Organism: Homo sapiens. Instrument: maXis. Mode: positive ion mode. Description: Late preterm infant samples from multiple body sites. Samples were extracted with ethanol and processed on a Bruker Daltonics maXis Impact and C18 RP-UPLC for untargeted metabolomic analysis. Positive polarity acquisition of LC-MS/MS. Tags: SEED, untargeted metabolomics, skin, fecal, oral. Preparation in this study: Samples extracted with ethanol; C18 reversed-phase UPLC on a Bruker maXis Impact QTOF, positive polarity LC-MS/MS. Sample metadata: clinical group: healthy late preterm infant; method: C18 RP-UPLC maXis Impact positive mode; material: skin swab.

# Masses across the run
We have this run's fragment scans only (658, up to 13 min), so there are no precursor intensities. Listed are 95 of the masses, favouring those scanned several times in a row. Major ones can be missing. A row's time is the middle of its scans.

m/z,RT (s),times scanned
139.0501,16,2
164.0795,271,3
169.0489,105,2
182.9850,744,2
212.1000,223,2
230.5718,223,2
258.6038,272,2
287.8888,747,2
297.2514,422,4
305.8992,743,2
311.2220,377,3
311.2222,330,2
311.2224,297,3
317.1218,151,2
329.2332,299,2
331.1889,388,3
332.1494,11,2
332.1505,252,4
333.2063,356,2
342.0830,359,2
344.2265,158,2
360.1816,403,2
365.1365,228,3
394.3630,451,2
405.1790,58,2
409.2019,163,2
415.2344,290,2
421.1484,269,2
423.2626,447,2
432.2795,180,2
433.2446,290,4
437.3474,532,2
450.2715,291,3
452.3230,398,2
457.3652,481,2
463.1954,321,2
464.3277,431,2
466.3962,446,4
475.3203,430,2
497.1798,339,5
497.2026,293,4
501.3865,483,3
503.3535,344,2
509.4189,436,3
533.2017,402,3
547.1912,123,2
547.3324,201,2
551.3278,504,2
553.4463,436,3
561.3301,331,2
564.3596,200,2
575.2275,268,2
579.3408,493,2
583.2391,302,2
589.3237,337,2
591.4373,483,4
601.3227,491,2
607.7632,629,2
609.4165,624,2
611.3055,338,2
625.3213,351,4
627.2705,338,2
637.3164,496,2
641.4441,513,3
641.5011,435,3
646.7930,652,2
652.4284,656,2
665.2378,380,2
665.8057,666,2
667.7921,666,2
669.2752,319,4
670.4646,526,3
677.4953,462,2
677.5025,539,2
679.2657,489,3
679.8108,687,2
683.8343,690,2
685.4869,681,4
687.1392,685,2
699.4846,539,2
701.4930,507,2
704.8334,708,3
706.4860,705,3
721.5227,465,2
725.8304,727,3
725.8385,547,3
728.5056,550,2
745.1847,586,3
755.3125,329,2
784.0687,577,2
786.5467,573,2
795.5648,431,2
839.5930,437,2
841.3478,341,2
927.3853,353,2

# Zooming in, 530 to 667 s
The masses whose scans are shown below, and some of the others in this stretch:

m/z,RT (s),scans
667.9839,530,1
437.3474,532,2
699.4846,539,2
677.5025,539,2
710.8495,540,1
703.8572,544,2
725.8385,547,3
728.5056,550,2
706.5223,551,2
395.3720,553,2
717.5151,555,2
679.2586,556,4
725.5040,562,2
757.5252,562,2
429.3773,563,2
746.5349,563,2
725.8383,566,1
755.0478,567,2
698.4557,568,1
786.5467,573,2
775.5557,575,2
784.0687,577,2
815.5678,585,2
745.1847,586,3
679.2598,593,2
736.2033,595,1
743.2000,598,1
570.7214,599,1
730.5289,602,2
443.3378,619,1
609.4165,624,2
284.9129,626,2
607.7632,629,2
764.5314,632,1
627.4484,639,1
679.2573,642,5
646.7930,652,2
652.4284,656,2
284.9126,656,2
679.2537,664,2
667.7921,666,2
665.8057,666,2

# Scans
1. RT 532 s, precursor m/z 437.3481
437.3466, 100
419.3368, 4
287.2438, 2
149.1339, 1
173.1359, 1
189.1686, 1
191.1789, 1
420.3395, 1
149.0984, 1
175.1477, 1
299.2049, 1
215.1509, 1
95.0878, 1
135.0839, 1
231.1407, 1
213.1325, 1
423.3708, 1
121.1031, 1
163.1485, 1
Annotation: Precursor loses H2O to 419.3368. Low-mass fragments fit 149.1339 C11H17+, 121.1031 C9H13+. No formula scored well. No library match.

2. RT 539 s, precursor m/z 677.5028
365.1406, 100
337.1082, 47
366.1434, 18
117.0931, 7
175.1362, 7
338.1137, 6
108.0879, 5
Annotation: Tentative composition C37H70N2NaO7+. This scan alone may not settle the call.

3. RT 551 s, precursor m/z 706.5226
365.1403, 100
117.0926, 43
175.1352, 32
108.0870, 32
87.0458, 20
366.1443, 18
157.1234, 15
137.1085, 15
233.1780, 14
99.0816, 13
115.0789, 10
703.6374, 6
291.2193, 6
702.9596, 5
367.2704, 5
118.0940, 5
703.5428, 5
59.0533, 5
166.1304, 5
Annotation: Tentative composition C41H73NO6P+. This ion alone may not settle the call.

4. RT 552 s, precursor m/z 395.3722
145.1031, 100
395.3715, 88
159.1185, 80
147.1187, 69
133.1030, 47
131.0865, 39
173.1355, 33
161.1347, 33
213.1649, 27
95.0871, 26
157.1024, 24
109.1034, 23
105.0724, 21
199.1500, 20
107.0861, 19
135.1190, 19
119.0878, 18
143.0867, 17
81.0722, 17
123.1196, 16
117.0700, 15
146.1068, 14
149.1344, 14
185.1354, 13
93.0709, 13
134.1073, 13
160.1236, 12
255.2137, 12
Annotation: Tentative composition C29H47+. This scan alone may not settle the call.
Fragment ions:
- m/z 395.3715 precursor
- m/z 255.2137 C19H27+
- m/z 213.1649 C16H21+
- m/z 199.1500 C15H19+
- m/z 161.1347 C12H17+
- m/z 159.1185 C12H15+
- m/z 157.1024 C12H13+
- m/z 149.1344 C11H17+
- m/z 147.1187 C11H15+
- m/z 145.1031 C11H13+
- m/z 143.0867 C11H11+
- m/z 133.1030 C10H13+
- m/z 131.0865 C10H11+
- m/z 117.0700 C9H9+
- m/z 107.0861 C8H11+
- m/z 95.0871 C7H11+
- m/z 93.0709 C7H9+
Chance of each structure:
- Ikshusterol, CCC(CCC(C)C1CCC2C3C(O)C=C4CC(O)CCC4(C)C3CCC12C)C(C)C as [M+H-2H2O]+ 0.13
- Stigmast-4-ene-3,6-diol, CCC(CCC(C)C1CCC2C3CC(O)C4=CC(O)CCC4(C)C3CCC12C)C(C)C as [M+H-2H2O]+ 0.03
- CCC(CCC(C)C1CCC2C3C=CC4=CC=CCC4(C)C3CCC12C)C(C)C as [M+H]+ 0.03
- not listed 0.81

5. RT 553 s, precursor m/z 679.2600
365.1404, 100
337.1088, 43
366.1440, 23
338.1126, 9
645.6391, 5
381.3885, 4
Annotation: Formula candidates: C33H43O15+ 0.47; C31H44NaO15+ 0.16. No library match.

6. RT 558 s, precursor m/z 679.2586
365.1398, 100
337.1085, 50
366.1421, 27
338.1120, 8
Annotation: Formula candidates: C33H43O15+ 0.35. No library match.

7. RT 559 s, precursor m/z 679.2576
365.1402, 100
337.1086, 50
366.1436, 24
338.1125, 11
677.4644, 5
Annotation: Formula candidates: C33H43O15+ 0.28; C31H44NaO15+ 0.10. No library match.

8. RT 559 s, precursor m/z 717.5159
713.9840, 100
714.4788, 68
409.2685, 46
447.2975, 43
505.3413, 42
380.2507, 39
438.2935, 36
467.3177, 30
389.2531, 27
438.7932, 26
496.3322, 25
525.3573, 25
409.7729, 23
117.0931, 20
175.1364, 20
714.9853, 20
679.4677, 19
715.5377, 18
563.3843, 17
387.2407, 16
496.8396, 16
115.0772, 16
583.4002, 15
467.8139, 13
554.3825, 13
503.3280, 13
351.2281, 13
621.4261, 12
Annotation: Low-mass fragments fit 117.0931 C6H13O2+, 115.0772 C6H11O2+. No formula scored well. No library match.

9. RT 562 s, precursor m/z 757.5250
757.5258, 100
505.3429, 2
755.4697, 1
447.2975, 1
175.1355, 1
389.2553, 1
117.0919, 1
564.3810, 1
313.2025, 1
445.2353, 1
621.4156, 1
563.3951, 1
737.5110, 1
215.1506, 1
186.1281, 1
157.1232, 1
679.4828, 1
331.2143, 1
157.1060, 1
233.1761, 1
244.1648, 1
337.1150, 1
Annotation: Tentative composition C42H75N2NaO6P+. This ion alone may not settle the call.
Fragment ions:
- m/z 757.5258 precursor
- m/z 244.1648 C14H23NNaO+
- m/z 215.1506 C12H20N2Na+
- m/z 186.1281 C13H16N+
- m/z 157.1232 C9H17O2+
- m/z 117.0919 C6H13O2+

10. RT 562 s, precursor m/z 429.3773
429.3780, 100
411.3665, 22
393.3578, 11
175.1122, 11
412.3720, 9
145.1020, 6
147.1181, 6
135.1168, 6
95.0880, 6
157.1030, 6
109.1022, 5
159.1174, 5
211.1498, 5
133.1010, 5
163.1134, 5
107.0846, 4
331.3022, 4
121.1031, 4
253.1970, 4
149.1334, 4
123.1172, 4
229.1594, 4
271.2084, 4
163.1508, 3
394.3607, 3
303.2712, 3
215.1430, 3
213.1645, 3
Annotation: Tentatively CCC(CCC(C)C1CCC2C3C(=O)C=C4CC(O)CCC4(C)C3CCC12C)C(C)C or a related isomer (C29H48O2, [M+H]+).
Fragment ions:
- m/z 429.3780 precursor
- m/z 411.3665 C29H47O+ (H2O lost)
- m/z 331.3022 C23H39O+ (C6H10O lost)
- m/z 303.2712 C21H35O+
- m/z 271.2084 C19H27O+
- m/z 229.1594 C16H21O+
- m/z 215.1430 C15H19O+
- m/z 213.1645 C16H21+
- m/z 211.1498 C16H19+
- m/z 175.1122 C12H15O+
- m/z 163.1134 C11H15O+
- m/z 159.1174 C12H15+
- m/z 157.1030 C12H13+
- m/z 149.1334 C11H17+
- m/z 147.1181 C11H15+
- m/z 145.1020 C11H13+
- m/z 135.1168 C10H15+
- m/z 133.1010 C10H13+
- m/z 123.1172 C9H15+
- m/z 121.1031 C9H13+
- m/z 109.1022 C8H13+
- m/z 107.0846 C8H11+
Chance of each structure for C29H48O2 [M+H]+:
- CCC(CCC(C)C1CCC2C3C(=O)C=C4CC(O)CCC4(C)C3CCC12C)C(C)C 0.35
- CCC(CCC(C)C1CCC2C3C(C=O)=C4CC(O)CCC4(C)C3CCC12C)C(C)C 0.07
- Stigmastane-3,6-dione, CCC(CCC(C)C1CCC2C3CC(=O)C4CC(=O)CCC4(C)C3CCC12C)C(C)C 0.05
- not listed 0.53

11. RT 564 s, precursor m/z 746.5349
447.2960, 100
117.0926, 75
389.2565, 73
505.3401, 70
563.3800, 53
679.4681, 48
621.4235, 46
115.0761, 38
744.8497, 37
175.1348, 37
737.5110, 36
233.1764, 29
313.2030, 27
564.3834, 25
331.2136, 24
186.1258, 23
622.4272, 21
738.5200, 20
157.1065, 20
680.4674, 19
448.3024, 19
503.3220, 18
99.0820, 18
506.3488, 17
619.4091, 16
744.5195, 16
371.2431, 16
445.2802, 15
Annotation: Formula candidates: C47H72NO6+ 0.08. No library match.

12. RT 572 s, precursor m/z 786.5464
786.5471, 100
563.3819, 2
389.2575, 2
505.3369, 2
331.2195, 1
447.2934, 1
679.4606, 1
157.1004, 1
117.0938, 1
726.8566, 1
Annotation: Tentatively the lipid PC O-36:6 (C44H78NO7P, [M+Na]+). This ion alone may not settle the call.

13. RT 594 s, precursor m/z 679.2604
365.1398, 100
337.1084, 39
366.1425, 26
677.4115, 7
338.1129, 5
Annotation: Formula candidates: C33H43O15+ 0.37. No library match.

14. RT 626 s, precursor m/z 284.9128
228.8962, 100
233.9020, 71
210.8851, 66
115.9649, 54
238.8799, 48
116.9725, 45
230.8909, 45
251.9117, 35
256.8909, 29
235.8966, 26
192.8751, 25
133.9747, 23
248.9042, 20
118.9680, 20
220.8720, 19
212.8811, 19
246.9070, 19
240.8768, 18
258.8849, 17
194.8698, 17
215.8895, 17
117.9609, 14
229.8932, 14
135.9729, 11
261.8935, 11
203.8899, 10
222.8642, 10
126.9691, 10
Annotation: Reads as inorganic or metal-containing ion.

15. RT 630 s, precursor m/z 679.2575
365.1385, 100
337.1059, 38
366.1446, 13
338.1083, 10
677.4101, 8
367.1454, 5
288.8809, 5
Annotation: Formula candidates: C33H43O15+ 0.33; C40H39O10+ 0.23. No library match.

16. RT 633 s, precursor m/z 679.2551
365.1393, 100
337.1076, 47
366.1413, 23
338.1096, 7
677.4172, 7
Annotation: Formula candidates: C40H39O10+ 0.12. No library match.

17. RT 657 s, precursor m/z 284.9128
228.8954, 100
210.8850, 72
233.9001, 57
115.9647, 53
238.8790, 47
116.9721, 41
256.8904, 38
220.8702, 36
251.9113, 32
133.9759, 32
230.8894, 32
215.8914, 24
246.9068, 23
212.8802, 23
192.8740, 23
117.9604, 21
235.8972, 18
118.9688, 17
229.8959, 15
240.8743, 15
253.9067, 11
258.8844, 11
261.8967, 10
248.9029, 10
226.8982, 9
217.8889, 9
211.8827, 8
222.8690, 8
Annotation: Reads as inorganic or metal-containing ion.

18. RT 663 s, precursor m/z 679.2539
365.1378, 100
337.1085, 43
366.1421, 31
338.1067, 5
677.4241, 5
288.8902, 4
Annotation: Formula candidates: C40H39O10+ 0.15. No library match.

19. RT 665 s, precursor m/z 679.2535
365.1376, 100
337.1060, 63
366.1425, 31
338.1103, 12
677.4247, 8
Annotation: Formula candidates: C40H39O10+ 0.13. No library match.

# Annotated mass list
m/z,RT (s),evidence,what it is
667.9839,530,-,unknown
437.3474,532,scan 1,unknown
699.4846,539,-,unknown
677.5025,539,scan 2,tentatively C37H70N2NaO7+
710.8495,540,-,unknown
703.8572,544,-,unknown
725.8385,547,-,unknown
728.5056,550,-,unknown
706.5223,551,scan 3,tentatively C41H73NO6P+
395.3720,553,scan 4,tentatively C29H47+
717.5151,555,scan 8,unknown
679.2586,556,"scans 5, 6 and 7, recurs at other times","unknown (perhaps background, or a peak's tail)"
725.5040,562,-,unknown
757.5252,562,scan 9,tentatively C42H75N2NaO6P+
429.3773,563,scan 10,"tentatively CCC(CCC(C)C1CCC2C3C(=O)C=C4CC(O)CCC4(C)C3CCC12C)C(C)C or an isomer, C29H48O2 [M+H]+"
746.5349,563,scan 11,unknown
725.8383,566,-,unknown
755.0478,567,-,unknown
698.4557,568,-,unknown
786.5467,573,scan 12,"tentatively PC O-36:6, C44H78NO7P [M+Na]+"
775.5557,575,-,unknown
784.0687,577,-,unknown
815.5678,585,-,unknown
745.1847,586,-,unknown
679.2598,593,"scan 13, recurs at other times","unknown (perhaps background, or a peak's tail)"
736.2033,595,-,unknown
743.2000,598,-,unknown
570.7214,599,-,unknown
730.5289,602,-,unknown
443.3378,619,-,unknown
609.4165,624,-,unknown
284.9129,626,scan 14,probably an inorganic or metal-containing ion
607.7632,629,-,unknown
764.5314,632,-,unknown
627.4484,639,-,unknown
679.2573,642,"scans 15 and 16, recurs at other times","unknown (perhaps background, or a peak's tail)"
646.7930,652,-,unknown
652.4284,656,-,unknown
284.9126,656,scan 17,probably an inorganic or metal-containing ion
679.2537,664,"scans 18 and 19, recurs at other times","unknown (perhaps background, or a peak's tail)"
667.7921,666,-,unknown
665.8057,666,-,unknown